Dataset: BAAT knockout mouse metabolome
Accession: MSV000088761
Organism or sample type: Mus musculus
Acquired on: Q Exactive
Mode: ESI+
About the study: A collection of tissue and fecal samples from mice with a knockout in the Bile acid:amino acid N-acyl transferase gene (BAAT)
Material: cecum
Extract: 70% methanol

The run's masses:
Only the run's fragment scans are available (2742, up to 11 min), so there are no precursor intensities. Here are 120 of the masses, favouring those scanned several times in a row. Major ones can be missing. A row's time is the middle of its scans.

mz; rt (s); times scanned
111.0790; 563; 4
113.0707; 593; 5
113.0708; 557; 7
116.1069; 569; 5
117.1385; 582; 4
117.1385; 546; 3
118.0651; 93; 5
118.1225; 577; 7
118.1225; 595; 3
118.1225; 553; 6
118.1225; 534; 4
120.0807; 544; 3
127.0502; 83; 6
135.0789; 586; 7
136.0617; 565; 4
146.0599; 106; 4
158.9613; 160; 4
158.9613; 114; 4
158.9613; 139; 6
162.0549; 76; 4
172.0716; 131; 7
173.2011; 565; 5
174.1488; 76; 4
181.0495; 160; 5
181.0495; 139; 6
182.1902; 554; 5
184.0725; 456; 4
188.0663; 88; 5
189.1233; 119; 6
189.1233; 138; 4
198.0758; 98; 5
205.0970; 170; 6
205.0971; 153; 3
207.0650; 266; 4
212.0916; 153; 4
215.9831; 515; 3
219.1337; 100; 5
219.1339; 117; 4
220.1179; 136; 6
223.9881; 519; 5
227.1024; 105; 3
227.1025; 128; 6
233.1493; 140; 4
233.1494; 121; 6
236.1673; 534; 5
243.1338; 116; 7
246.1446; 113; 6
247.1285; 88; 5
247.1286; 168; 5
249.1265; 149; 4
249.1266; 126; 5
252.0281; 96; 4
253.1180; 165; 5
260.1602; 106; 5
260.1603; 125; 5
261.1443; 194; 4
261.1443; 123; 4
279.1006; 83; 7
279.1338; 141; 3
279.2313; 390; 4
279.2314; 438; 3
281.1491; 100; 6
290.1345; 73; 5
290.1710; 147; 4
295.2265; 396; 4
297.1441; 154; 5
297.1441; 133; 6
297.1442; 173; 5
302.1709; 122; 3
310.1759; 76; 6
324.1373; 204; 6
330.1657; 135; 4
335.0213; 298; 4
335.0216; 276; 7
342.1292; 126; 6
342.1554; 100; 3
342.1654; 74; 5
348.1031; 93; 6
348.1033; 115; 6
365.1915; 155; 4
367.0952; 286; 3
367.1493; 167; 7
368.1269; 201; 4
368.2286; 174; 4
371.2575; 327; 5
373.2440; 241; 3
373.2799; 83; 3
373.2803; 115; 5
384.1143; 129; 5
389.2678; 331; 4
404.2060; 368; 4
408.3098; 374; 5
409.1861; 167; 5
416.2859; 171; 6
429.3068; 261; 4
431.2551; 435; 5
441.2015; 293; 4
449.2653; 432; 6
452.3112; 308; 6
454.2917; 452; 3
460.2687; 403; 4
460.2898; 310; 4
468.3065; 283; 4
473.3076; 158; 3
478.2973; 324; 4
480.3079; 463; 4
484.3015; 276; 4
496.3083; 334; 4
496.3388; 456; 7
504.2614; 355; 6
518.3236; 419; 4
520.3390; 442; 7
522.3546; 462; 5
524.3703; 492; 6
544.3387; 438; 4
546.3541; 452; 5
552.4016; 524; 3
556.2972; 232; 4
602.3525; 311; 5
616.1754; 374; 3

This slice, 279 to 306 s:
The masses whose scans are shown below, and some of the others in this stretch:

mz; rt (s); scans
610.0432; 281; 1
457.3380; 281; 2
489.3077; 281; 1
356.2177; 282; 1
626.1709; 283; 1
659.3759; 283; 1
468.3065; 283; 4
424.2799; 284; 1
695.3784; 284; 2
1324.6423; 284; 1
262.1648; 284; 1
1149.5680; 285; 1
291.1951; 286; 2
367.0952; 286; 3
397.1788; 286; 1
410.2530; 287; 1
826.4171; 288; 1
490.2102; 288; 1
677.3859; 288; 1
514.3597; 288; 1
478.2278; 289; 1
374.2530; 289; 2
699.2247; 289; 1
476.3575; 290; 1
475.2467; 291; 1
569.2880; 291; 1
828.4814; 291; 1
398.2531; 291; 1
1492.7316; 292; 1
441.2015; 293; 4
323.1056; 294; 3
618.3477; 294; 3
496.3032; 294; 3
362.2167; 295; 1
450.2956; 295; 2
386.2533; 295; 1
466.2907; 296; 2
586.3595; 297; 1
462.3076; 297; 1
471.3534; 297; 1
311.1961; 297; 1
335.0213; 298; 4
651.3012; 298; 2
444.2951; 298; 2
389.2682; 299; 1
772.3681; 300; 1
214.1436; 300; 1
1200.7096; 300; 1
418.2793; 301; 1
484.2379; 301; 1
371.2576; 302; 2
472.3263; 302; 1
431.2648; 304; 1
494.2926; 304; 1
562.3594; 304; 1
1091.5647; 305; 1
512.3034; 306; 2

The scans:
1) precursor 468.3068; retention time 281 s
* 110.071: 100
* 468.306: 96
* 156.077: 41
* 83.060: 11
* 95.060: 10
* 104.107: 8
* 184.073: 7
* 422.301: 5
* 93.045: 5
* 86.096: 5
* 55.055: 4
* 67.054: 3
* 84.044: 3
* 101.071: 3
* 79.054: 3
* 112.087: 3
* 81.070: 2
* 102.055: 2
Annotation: Tentative composition C24H42N3O6+. Class: Carboxylic acids and derivatives.
Annotated peaks:
  m/z 55.055 C4H7+
  m/z 83.060 C4H7N2+
  m/z 86.096 C5H12N+
  m/z 93.045 C5H5N2+
  m/z 95.060 C5H7N2+
  m/z 104.107 C5H14NO+
  m/z 110.071 C5H8N3+
  m/z 156.077 C6H10N3O2+
  m/z 422.301 C23H40N3O4+ (CH2O2 lost)
  m/z 468.306 precursor

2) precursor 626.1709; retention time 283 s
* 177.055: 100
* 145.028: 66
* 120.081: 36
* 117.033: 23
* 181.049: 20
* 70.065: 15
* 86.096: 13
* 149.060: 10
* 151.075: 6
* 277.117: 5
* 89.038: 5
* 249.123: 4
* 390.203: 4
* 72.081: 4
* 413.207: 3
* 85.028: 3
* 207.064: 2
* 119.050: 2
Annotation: Ion formula C27H32NO16+; adduct and structure open.
Annotated peaks:
  m/z 89.038 C7H5+
  m/z 117.033 C8H5O+
  m/z 145.028 C9H5O2+
  m/z 149.060 C9H9O2+
  m/z 151.075 C9H11O2+
  m/z 177.055 C10H9O3+
  m/z 181.049 C9H9O4+

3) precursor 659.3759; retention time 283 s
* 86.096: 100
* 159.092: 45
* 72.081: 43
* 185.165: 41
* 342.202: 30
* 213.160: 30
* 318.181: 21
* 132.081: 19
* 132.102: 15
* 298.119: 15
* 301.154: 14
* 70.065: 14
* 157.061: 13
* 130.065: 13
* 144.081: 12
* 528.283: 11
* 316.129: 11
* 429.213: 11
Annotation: C33H51N6O8+; most likely C33H50N6O8 as [M+H]+. No structure assigned.
Annotated peaks:
  m/z 70.065 C4H8N+
  m/z 72.081 C4H10N+
  m/z 86.096 C5H12N+
  m/z 130.065 C9H8N+
  m/z 132.081 C9H10N+
  m/z 132.102 C6H14NO2+
  m/z 144.081 C10H10N+
  m/z 157.061 C6H9N2O3+
  m/z 159.092 C10H11N2+
  m/z 185.165 C10H21N2O+
  m/z 213.160 C11H21N2O2+
  m/z 298.119 C16H16N3O3+
  m/z 301.154 C17H21N2O3+
  m/z 316.129 C16H18N3O4+
  m/z 318.181 C17H24N3O3+
  m/z 342.202 C16H28N3O5+
  m/z 429.213 C22H29N4O5+

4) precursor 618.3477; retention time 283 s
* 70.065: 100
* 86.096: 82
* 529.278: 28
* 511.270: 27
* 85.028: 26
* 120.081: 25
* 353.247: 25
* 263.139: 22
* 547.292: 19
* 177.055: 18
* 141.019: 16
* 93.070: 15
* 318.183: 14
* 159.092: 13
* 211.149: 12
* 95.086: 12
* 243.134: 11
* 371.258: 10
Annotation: C31H48N5O8+; most likely C31H47N5O8 as [M+H]+. No structure assigned. Class: Polypeptides. This scan alone may not settle the call.
Annotated peaks:
  m/z 70.065 C4H8N+
  m/z 85.028 C4H5O2+
  m/z 86.096 C5H12N+
  m/z 93.070 C7H9+
  m/z 95.086 C7H11+
  m/z 120.081 C8H10N+
  m/z 141.019 C6H5O4+
  m/z 159.092 C10H11N2+
  m/z 177.055 C10H9O3+
  m/z 243.134 C11H19N2O4+
  m/z 263.139 C14H19N2O3+
  m/z 353.247 C24H33O2+
  m/z 371.258 C24H35O3+
  m/z 547.292 C31H39N4O5+
Ranked candidates for C31H47N5O8 [M+H]+:
  CCC(C)C(NC(=O)C(N)CCC(=O)O)C(=O)NC(CC(C)C)C(=O)N1CCCC1C(=O)NC(Cc1ccccc1)C(=O)O (in silico) (0.06)
  CCC(C)C(NC(=O)C(N)CCC(=O)O)C(=O)NC(C(=O)N1CCCC1C(=O)NC(Cc1ccccc1)C(=O)O)C(C)CC (in silico) (0.05)
  none of these (0.89)

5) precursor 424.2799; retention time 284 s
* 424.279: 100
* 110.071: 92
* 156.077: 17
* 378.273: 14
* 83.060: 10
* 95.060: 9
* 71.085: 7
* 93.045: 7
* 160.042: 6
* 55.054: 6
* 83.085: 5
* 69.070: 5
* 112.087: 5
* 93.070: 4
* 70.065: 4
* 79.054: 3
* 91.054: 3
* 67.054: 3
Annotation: C22H38N3O5+; most likely C22H37N3O5 as [M+H]+. No structure assigned. Class: Carboxylic acids and derivatives.
Annotated peaks:
  m/z 55.054 C4H7+
  m/z 69.070 C5H9+
  m/z 71.085 C5H11+
  m/z 83.060 C4H7N2+
  m/z 83.085 C6H11+
  m/z 93.045 C5H5N2+
  m/z 93.070 C7H9+
  m/z 95.060 C5H7N2+
  m/z 110.071 C5H8N3+
  m/z 112.087 C5H10N3+
  m/z 156.077 C6H10N3O2+
  m/z 378.273 C21H36N3O3+ (CH2O2 lost)
  m/z 424.279 precursor
Ranked candidates for C22H37N3O5 [M+H]+:
  O=C(O)CCCCCCCCCCCCCCC(=O)NC(Cc1cnc[nH]1)C(=O)O (in silico) (0.18)
  none of these (0.82)

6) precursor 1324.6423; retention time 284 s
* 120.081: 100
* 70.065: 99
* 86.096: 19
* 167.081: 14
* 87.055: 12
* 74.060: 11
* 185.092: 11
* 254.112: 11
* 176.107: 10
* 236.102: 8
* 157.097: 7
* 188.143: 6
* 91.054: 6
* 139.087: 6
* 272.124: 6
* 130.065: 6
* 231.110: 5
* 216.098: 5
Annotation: Fragments with one fitting formula: 167.081 C8H11N2O2+, 157.097 C7H13N2O2+, 139.087 C7H11N2O+, 130.065 C9H8N+, 120.081 C8H10N+, 91.054 C7H7+, 87.055 C3H7N2O+, 86.096 C5H12N+, 74.060 C3H8NO+, 70.065 C4H8N+. Often a marker: 120.081 (phenylalanine immonium), 86.096 (leucine or isoleucine immonium), 70.065 (proline immonium); isomers are possible.

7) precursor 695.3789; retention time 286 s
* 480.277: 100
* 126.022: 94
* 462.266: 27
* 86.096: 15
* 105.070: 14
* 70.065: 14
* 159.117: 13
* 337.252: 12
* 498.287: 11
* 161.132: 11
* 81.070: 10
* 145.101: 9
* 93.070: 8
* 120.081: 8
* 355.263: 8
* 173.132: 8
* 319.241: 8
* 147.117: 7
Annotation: C32H59N2O12S+; most likely C32H55NO12S as [M+NH4]+. No structure assigned. Class: Steroids and steroid derivatives.
Annotated peaks:
  m/z 70.065 C4H8N+
  m/z 81.070 C6H9+
  m/z 86.096 C5H12N+
  m/z 93.070 C7H9+
  m/z 105.070 C8H9+
  m/z 120.081 C8H10N+
  m/z 126.022 C2H8NO3S+
  m/z 145.101 C11H13+
  m/z 147.117 C11H15+
  m/z 159.117 C12H15+
  m/z 161.132 C12H17+
  m/z 173.132 C13H17+
  m/z 355.263 C24H35O2+
  m/z 498.287 C26H44NO6S+

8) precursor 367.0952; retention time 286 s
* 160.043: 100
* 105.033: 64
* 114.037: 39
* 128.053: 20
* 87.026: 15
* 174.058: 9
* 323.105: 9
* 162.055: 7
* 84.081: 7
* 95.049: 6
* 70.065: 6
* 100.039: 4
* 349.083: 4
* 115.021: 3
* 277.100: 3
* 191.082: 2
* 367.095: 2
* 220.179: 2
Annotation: C16H19N2O6S+; most likely C16H18N2O6S as [M+H]+. No structure assigned.
Annotated peaks:
  m/z 70.065 C4H8N+
  m/z 84.081 C5H10N+
  m/z 87.026 C4H7S+
  m/z 95.049 C6H7O+
  m/z 100.039 C4H6NO2+
  m/z 105.033 C7H5O+
  m/z 114.037 C5H8NS+
  m/z 128.053 C6H10NS+
  m/z 160.043 C6H10NO2S+
  m/z 162.055 C9H8NO2+
  m/z 174.058 C7H12NO2S+
  m/z 323.105 C15H19N2O4S+ (CO2 lost)
  m/z 367.095 precursor
Ranked candidates for C16H18N2O6S [M+H]+:
  CC1(C)SC(C(NC(=O)C(=O)c2ccccc2)C(=O)O)NC1C(=O)O (in silico) (0.15)
  CC1(C)SC(C(=O)C(NC(=O)c2ccccc2)C(=O)O)NC1C(=O)O (in silico) (0.05)
  none of these (0.80)

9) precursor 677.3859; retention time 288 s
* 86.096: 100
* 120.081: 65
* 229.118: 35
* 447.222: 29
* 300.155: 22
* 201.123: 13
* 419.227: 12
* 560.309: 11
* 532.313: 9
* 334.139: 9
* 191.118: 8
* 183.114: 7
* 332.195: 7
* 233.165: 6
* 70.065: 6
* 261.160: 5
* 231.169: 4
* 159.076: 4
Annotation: C33H53N6O9+; most likely C33H52N6O9 as [M+H]+. No structure assigned. Class: Polypeptides.
Annotated peaks:
  m/z 70.065 C4H8N+
  m/z 86.096 C5H12N+
  m/z 120.081 C8H10N+
  m/z 159.076 C6H11N2O3+
  m/z 191.118 C11H15N2O+
  m/z 201.123 C9H17N2O3+
  m/z 229.118 C10H17N2O4+
  m/z 231.169 C11H23N2O3+
  m/z 233.165 C14H21N2O+
  m/z 261.160 C15H21N2O2+
  m/z 300.155 C13H22N3O5+
  m/z 334.139 C16H20N3O5+
  m/z 447.222 C22H31N4O6+
  m/z 532.313 C27H42N5O6+

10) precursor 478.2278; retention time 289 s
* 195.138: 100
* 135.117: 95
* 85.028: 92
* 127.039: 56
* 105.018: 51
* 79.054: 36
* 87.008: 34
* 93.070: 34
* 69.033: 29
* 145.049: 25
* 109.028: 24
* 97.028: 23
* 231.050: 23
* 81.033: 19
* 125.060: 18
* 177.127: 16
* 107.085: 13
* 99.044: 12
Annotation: C21H36NO11+; most likely C21H32O11 as [M+NH4]+. No structure assigned.
Annotated peaks:
  m/z 69.033 C4H5O+
  m/z 79.054 C6H7+
  m/z 81.033 C5H5O+
  m/z 85.028 C4H5O2+
  m/z 87.008 C3H3O3+
  m/z 93.070 C7H9+
  m/z 97.028 C5H5O2+
  m/z 99.044 C5H7O2+
  m/z 105.018 C3H5O4+
  m/z 107.085 C8H11+
  m/z 109.028 C6H5O2+
  m/z 125.060 C7H9O2+
  m/z 127.039 C6H7O3+
  m/z 135.117 C10H15+
  m/z 145.049 C6H9O4+
  m/z 177.127 C12H17O+
  m/z 195.138 C12H19O2+
  m/z 231.050 C9H11O7+
Ranked candidates for C21H32O11 [M+NH4]+:
  CCC=CCC1C(CC(=O)O)CCC1OC1OC(COC(=O)CC(=O)O)C(O)C(O)C1O (in silico) (0.12)
  none of these (0.88)

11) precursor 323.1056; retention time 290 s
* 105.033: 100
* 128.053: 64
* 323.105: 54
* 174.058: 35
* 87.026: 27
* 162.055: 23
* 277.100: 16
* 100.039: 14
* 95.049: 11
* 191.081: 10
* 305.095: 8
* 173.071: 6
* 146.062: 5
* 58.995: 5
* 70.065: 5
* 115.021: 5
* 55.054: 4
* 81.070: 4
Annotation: C15H19N2O4S+; most likely C15H18N2O4S as [M+H]+. No structure assigned.
Annotated peaks:
  m/z 55.054 C4H7+
  m/z 58.995 C2H3S+
  m/z 70.065 C4H8N+
  m/z 81.070 C6H9+
  m/z 87.026 C4H7S+
  m/z 95.049 C6H7O+
  m/z 100.039 C4H6NO2+
  m/z 105.033 C7H5O+
  m/z 115.021 C5H7OS+
  m/z 128.053 C6H10NS+
  m/z 162.055 C9H8NO2+
  m/z 173.071 C10H9N2O+
  m/z 174.058 C7H12NO2S+
  m/z 191.081 C10H11N2O2+
  m/z 277.100 C14H17N2O2S+ (CH2O2 lost)
  m/z 305.095 C15H17N2O3S+ (H2O lost)
  m/z 323.105 precursor
Ranked candidates for C15H18N2O4S [M+H]+:
  CC1(C)SC(CNC(=O)C(=O)c2ccccc2)NC1C(=O)O (in silico) (0.22)
  none of these (0.78)

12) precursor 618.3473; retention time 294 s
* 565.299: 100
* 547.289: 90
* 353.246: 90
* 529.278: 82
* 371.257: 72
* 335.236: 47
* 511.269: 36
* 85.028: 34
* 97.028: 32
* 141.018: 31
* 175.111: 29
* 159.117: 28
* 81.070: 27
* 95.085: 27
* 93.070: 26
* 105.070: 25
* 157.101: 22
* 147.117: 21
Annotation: C30H52NO12+; most likely C30H48O12 as [M+NH4]+. No structure assigned. Class: Steroids and steroid derivatives.
Annotated peaks:
  m/z 81.070 C6H9+
  m/z 85.028 C4H5O2+
  m/z 93.070 C7H9+
  m/z 95.085 C7H11+
  m/z 97.028 C5H5O2+
  m/z 105.070 C8H9+
  m/z 141.018 C6H5O4+
  m/z 147.117 C11H15+
  m/z 157.101 C12H13+
  m/z 159.117 C12H15+
  m/z 175.111 C12H15O+
  m/z 335.236 C24H31O+
  m/z 529.278 C30H41O8+
  m/z 547.289 C30H43O9+
  m/z 565.299 C30H45O10+ (2 H2O + NH3 lost)

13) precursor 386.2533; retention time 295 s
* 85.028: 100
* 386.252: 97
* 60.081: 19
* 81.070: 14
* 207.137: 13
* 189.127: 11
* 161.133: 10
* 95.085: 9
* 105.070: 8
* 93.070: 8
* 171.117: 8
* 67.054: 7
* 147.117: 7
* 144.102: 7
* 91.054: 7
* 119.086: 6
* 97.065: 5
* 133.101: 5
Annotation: Fragments are those of a acylcarnitine. Mass fits CAR 13:2;O2, C20H35NO6, as [M+H]+.
Annotated peaks:
  m/z 60.081 C3H10N+
  m/z 67.054 C5H7+
  m/z 81.070 C6H9+
  m/z 85.028 C4H5O2+
  m/z 91.054 C7H7+
  m/z 93.070 C7H9+
  m/z 95.085 C7H11+
  m/z 97.065 C6H9O+
  m/z 105.070 C8H9+
  m/z 119.086 C9H11+
  m/z 133.101 C10H13+
  m/z 144.102 C7H14NO2+
  m/z 147.117 C11H15+
  m/z 161.133 C12H17+
  m/z 171.117 C13H15+
  m/z 189.127 C13H17O+
  m/z 207.137 C13H19O2+
  m/z 386.252 precursor

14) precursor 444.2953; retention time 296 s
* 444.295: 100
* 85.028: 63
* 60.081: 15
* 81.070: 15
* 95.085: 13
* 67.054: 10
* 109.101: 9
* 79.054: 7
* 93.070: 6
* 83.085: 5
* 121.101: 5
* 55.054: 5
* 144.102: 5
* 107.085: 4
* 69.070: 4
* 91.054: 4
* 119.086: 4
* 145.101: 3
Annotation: Tentatively the lipid CAR 16:2;O3 (C23H41NO7, [M+H]+).
Annotated peaks:
  m/z 55.054 C4H7+
  m/z 60.081 C3H10N+
  m/z 67.054 C5H7+
  m/z 69.070 C5H9+
  m/z 79.054 C6H7+
  m/z 81.070 C6H9+
  m/z 83.085 C6H11+
  m/z 85.028 C4H5O2+
  m/z 91.054 C7H7+
  m/z 93.070 C7H9+
  m/z 95.085 C7H11+
  m/z 107.085 C8H11+
  m/z 109.101 C8H13+
  m/z 119.086 C9H11+
  m/z 121.101 C9H13+
  m/z 144.102 C7H14NO2+
  m/z 145.101 C11H13+
  m/z 444.295 precursor

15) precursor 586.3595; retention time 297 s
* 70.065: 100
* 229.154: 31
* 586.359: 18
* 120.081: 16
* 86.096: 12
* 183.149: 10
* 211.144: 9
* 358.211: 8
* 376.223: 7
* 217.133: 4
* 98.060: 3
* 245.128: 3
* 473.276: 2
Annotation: C31H48N5O6+; most likely C31H47N5O6 as [M+H]+. No structure assigned. Class: Polypeptides.
Annotated peaks:
  m/z 70.065 C4H8N+
  m/z 86.096 C5H12N+
  m/z 120.081 C8H10N+
  m/z 183.149 C10H19N2O+
  m/z 211.144 C11H19N2O2+
  m/z 229.154 C11H21N2O3+
  m/z 358.211 C20H28N3O3+
  m/z 376.223 C20H30N3O4+
  m/z 586.359 precursor

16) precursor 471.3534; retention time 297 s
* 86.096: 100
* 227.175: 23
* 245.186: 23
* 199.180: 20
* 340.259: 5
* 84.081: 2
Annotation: C24H47N4O5+; most likely C24H46N4O5 as [M+H]+. No structure assigned.
Annotated peaks:
  m/z 86.096 C5H12N+
  m/z 199.180 C11H23N2O+
  m/z 227.175 C12H23N2O2+
  m/z 245.186 C12H25N2O3+
  m/z 340.259 C18H34N3O3+

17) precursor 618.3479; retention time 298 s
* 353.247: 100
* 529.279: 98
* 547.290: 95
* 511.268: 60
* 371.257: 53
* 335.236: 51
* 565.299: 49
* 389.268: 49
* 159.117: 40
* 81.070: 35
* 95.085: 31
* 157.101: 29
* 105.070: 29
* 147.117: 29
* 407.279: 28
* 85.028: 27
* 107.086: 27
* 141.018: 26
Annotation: C30H52NO12+; most likely C30H48O12 as [M+NH4]+. No structure assigned. Class: Steroids and steroid derivatives.
Annotated peaks:
  m/z 81.070 C6H9+
  m/z 85.028 C4H5O2+
  m/z 95.085 C7H11+
  m/z 105.070 C8H9+
  m/z 107.086 C8H11+
  m/z 141.018 C6H5O4+
  m/z 147.117 C11H15+
  m/z 157.101 C12H13+
  m/z 159.117 C12H15+
  m/z 335.236 C24H31O+
  m/z 389.268 C24H37O4+
  m/z 407.279 C24H39O5+
  m/z 529.279 C30H41O8+
  m/z 547.290 C30H43O9+
  m/z 565.299 C30H45O10+ (2 H2O + NH3 lost)

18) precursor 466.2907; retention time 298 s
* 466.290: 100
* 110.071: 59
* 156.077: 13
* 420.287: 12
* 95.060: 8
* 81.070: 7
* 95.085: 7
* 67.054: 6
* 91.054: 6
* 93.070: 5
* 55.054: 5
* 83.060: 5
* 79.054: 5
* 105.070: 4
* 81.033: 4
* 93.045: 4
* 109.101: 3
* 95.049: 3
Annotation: Tentative composition C24H40N3O6+.
Annotated peaks:
  m/z 55.054 C4H7+
  m/z 67.054 C5H7+
  m/z 79.054 C6H7+
  m/z 81.033 C5H5O+
  m/z 81.070 C6H9+
  m/z 83.060 C4H7N2+
  m/z 91.054 C7H7+
  m/z 93.045 C5H5N2+
  m/z 93.070 C7H9+
  m/z 95.049 C6H7O+
  m/z 95.060 C5H7N2+
  m/z 95.085 C7H11+
  m/z 105.070 C8H9+
  m/z 109.101 C8H13+
  m/z 110.071 C5H8N3+
  m/z 156.077 C6H10N3O2+
  m/z 466.290 precursor

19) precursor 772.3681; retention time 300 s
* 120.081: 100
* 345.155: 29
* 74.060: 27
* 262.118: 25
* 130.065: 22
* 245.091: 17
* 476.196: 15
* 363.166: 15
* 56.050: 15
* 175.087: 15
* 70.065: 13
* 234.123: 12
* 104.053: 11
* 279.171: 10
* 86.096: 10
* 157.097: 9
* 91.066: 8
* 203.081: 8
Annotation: C37H54N7O9S+; most likely C37H53N7O9S as [M+H]+. No structure assigned. Class: Carboxylic acids and derivatives.
Annotated peaks:
  m/z 56.050 C3H6N+
  m/z 70.065 C4H8N+
  m/z 74.060 C3H8NO+
  m/z 86.096 C5H12N+
  m/z 104.053 C4H10NS+
  m/z 120.081 C8H10N+
  m/z 130.065 C9H8N+
  m/z 157.097 C7H13N2O2+
  m/z 175.087 C10H11N2O+
  m/z 203.081 C11H11N2O2+
  m/z 234.123 C12H16N3O2+
  m/z 262.118 C13H16N3O3+
  m/z 279.171 C15H23N2O3+

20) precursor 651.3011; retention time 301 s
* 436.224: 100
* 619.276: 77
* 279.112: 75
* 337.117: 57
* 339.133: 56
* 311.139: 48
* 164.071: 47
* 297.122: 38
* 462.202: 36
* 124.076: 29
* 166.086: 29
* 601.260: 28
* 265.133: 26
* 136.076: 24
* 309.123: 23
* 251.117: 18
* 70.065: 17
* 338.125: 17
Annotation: C34H43N4O9+; most likely C34H42N4O9 as [M+H]+. No structure assigned. This scan alone may not settle the call.
Annotated peaks:
  m/z 70.065 C4H8N+
  m/z 124.076 C7H10NO+
  m/z 136.076 C8H10NO+
  m/z 164.071 C9H10NO2+
  m/z 166.086 C9H12NO2+
  m/z 251.117 C16H15N2O+
  m/z 265.133 C17H17N2O+
  m/z 279.112 C17H15N2O2+
  m/z 309.123 C18H17N2O3+
  m/z 311.139 C18H19N2O3+
  m/z 337.117 C19H17N2O4+
  m/z 338.125 C19H18N2O4+•
  m/z 339.133 C19H19N2O4+
  m/z 436.224 C25H30N3O4+
  m/z 462.202 C26H28N3O5+
  m/z 619.276 C33H39N4O8+ (CH4O lost)

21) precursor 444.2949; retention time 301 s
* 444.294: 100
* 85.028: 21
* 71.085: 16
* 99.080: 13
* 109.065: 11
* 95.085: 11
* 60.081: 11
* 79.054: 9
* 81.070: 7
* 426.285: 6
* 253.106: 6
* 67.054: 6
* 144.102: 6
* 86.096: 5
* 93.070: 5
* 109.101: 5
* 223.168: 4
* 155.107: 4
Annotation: Tentative composition C23H42NO7+. Class: Fatty Acyls.
Annotated peaks:
  m/z 60.081 C3H10N+
  m/z 67.054 C5H7+
  m/z 71.085 C5H11+
  m/z 79.054 C6H7+
  m/z 81.070 C6H9+
  m/z 85.028 C4H5O2+
  m/z 86.096 C5H12N+
  m/z 93.070 C7H9+
  m/z 95.085 C7H11+
  m/z 99.080 C6H11O+
  m/z 109.065 C7H9O+
  m/z 109.101 C8H13+
  m/z 144.102 C7H14NO2+
  m/z 155.107 C9H15O2+
  m/z 223.168 C14H23O2+
  m/z 426.285 C23H40NO6+ (H2O lost)
  m/z 444.294 precursor

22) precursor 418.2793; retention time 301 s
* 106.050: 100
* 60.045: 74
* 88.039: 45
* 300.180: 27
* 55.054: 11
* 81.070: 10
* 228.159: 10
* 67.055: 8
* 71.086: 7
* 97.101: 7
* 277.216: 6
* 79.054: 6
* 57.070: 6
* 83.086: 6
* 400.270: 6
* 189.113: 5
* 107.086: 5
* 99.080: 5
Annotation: C21H40NO7+; most likely C21H39NO7 as [M+H]+. No structure assigned.
Annotated peaks:
  m/z 55.054 C4H7+
  m/z 57.070 C4H9+
  m/z 60.045 C2H6NO+
  m/z 67.055 C5H7+
  m/z 71.086 C5H11+
  m/z 79.054 C6H7+
  m/z 81.070 C6H9+
  m/z 83.086 C6H11+
  m/z 88.039 C3H6NO2+
  m/z 97.101 C7H13+
  m/z 99.080 C6H11O+
  m/z 106.050 C3H8NO3+
  m/z 107.086 C8H11+
  m/z 189.113 C9H17O4+
  m/z 228.159 C12H22NO3+
  m/z 277.216 C18H29O2+
  m/z 300.180 C15H26NO5+
  m/z 400.270 C21H38NO6+ (H2O lost)

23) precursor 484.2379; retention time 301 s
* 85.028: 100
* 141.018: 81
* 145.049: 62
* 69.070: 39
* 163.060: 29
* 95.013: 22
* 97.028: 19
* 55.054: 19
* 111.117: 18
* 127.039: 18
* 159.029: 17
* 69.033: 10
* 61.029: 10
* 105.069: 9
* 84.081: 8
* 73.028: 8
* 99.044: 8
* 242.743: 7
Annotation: C20H38NO12+; most likely C20H34O12 as [M+NH4]+. No structure assigned.
Annotated peaks:
  m/z 55.054 C4H7+
  m/z 61.029 C2H5O2+
  m/z 69.033 C4H5O+
  m/z 69.070 C5H9+
  m/z 73.028 C3H5O2+
  m/z 85.028 C4H5O2+
  m/z 95.013 C5H3O2+
  m/z 97.028 C5H5O2+
  m/z 99.044 C5H7O2+
  m/z 105.069 C8H9+
  m/z 111.117 C8H15+
  m/z 127.039 C6H7O3+
  m/z 141.018 C6H5O4+
  m/z 145.049 C6H9O4+
  m/z 159.029 C6H7O5+
  m/z 163.060 C6H11O5+

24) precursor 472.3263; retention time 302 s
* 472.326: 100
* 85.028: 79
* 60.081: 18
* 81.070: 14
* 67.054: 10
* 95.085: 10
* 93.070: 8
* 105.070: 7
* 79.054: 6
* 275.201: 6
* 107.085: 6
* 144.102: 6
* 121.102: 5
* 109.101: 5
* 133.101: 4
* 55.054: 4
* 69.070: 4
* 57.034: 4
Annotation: C25H46NO7+; most likely C25H45NO7 as [M+H]+. No structure assigned. Class: Fatty Acyls.
Annotated peaks:
  m/z 55.054 C4H7+
  m/z 57.034 C3H5O+
  m/z 60.081 C3H10N+
  m/z 67.054 C5H7+
  m/z 69.070 C5H9+
  m/z 79.054 C6H7+
  m/z 81.070 C6H9+
  m/z 85.028 C4H5O2+
  m/z 93.070 C7H9+
  m/z 95.085 C7H11+
  m/z 105.070 C8H9+
  m/z 107.085 C8H11+
  m/z 109.101 C8H13+
  m/z 121.102 C9H13+
  m/z 133.101 C10H13+
  m/z 144.102 C7H14NO2+
  m/z 472.326 precursor

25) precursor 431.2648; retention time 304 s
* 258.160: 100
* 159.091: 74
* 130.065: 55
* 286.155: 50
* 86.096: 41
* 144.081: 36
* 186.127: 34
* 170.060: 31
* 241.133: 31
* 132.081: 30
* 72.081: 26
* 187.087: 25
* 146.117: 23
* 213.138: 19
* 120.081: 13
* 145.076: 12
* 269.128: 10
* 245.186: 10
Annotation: C23H35N4O4+; most likely C23H34N4O4 as [M+H]+. No structure assigned.
Annotated peaks:
  m/z 72.081 C4H10N+
  m/z 86.096 C5H12N+
  m/z 120.081 C8H10N+
  m/z 130.065 C9H8N+
  m/z 132.081 C9H10N+
  m/z 144.081 C10H10N+
  m/z 145.076 C9H9N2+
  m/z 146.117 C7H16NO2+
  m/z 159.091 C10H11N2+
  m/z 170.060 C11H8NO+
  m/z 186.127 C13H16N+
  m/z 187.087 C11H11N2O+
  m/z 213.138 C14H17N2+
  m/z 241.133 C15H17N2O+
  m/z 245.186 C12H25N2O3+
  m/z 258.160 C15H20N3O+
  m/z 269.128 C16H17N2O2+
  m/z 286.155 C16H20N3O2+
Ranked candidates for C23H34N4O4 [M+H]+:
  COC(=O)C(CC(C)C)NC(=O)C(NC(=O)C(N)Cc1c[nH]c2ccccc12)C(C)C (in silico) (0.12)
  CCC(C)C(NC(=O)C(NC(=O)C(N)Cc1c[nH]c2ccccc12)C(C)C)C(=O)OC (in silico) (0.05)
  none of these (0.83)

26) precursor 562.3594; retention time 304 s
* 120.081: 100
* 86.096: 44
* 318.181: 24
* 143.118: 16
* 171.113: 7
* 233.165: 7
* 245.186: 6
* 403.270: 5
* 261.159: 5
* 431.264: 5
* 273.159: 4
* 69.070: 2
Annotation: C29H48N5O6+; most likely C29H47N5O6 as [M+H]+. No structure assigned.
Annotated peaks:
  m/z 86.096 C5H12N+
  m/z 120.081 C8H10N+
  m/z 143.118 C7H15N2O+
  m/z 171.113 C8H15N2O2+
  m/z 233.165 C14H21N2O+
  m/z 245.186 C12H25N2O3+
  m/z 261.159 C15H21N2O2+
  m/z 273.159 C16H21N2O2+
  m/z 318.181 C17H24N3O3+
  m/z 403.270 C22H35N4O3+
  m/z 431.264 C23H35N4O4+

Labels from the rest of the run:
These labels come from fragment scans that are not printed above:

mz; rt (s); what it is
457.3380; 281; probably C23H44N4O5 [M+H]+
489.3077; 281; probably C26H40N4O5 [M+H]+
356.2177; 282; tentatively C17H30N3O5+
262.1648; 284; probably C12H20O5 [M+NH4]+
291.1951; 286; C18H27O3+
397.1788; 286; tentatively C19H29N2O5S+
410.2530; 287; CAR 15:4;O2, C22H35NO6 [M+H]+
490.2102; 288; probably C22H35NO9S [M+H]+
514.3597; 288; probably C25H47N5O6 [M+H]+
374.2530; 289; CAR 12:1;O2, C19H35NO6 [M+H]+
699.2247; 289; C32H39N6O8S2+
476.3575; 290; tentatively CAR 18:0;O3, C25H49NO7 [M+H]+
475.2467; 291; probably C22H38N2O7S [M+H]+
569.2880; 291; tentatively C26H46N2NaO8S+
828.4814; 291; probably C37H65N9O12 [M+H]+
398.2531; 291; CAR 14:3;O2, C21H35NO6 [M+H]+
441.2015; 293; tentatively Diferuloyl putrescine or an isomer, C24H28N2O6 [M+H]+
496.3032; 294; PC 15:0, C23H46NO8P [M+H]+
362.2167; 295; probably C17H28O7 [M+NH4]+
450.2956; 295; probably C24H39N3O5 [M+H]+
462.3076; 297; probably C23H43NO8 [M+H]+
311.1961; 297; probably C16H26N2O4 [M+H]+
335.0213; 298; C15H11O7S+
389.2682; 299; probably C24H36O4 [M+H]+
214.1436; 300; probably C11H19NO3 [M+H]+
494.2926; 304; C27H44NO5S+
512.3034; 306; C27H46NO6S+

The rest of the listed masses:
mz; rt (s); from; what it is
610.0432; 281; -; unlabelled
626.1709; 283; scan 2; C27H32NO16+
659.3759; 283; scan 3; probably C33H50N6O8 [M+H]+
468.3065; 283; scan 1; tentatively C24H42N3O6+
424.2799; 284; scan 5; probably C22H37N3O5 [M+H]+
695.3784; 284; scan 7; probably C32H55NO12S [M+NH4]+
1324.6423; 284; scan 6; unlabelled
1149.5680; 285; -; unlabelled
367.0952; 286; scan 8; probably C16H18N2O6S [M+H]+
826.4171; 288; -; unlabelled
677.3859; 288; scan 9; probably C33H52N6O9 [M+H]+
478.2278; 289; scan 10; probably C21H32O11 [M+NH4]+
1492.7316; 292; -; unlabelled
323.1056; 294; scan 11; probably C15H18N2O4S [M+H]+
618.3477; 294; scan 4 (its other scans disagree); probably C31H47N5O8 [M+H]+
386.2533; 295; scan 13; CAR 13:2;O2, C20H35NO6 [M+H]+
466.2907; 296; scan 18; tentatively C24H40N3O6+
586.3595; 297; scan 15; probably C31H47N5O6 [M+H]+
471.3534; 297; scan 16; probably C24H46N4O5 [M+H]+
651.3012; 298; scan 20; probably C34H42N4O9 [M+H]+
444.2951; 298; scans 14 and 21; tentatively CAR 16:2;O3, C23H41NO7 [M+H]+
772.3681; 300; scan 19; probably C37H53N7O9S [M+H]+
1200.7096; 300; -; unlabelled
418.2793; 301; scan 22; probably C21H39NO7 [M+H]+
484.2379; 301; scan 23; probably C20H34O12 [M+NH4]+
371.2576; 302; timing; probably [M+H-H2O]+ of the molecule that gives 389.2682 (C24H36O4)
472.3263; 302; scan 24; probably C25H45NO7 [M+H]+
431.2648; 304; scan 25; probably C23H34N4O4 [M+H]+
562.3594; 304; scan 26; probably C29H47N5O6 [M+H]+
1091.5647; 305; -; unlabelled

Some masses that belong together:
- At 299 s, 2 masses probably come from one molecule, C24H36O4: 389.2682 [M+H]+ and 371.2576 [M+H-H2O]+.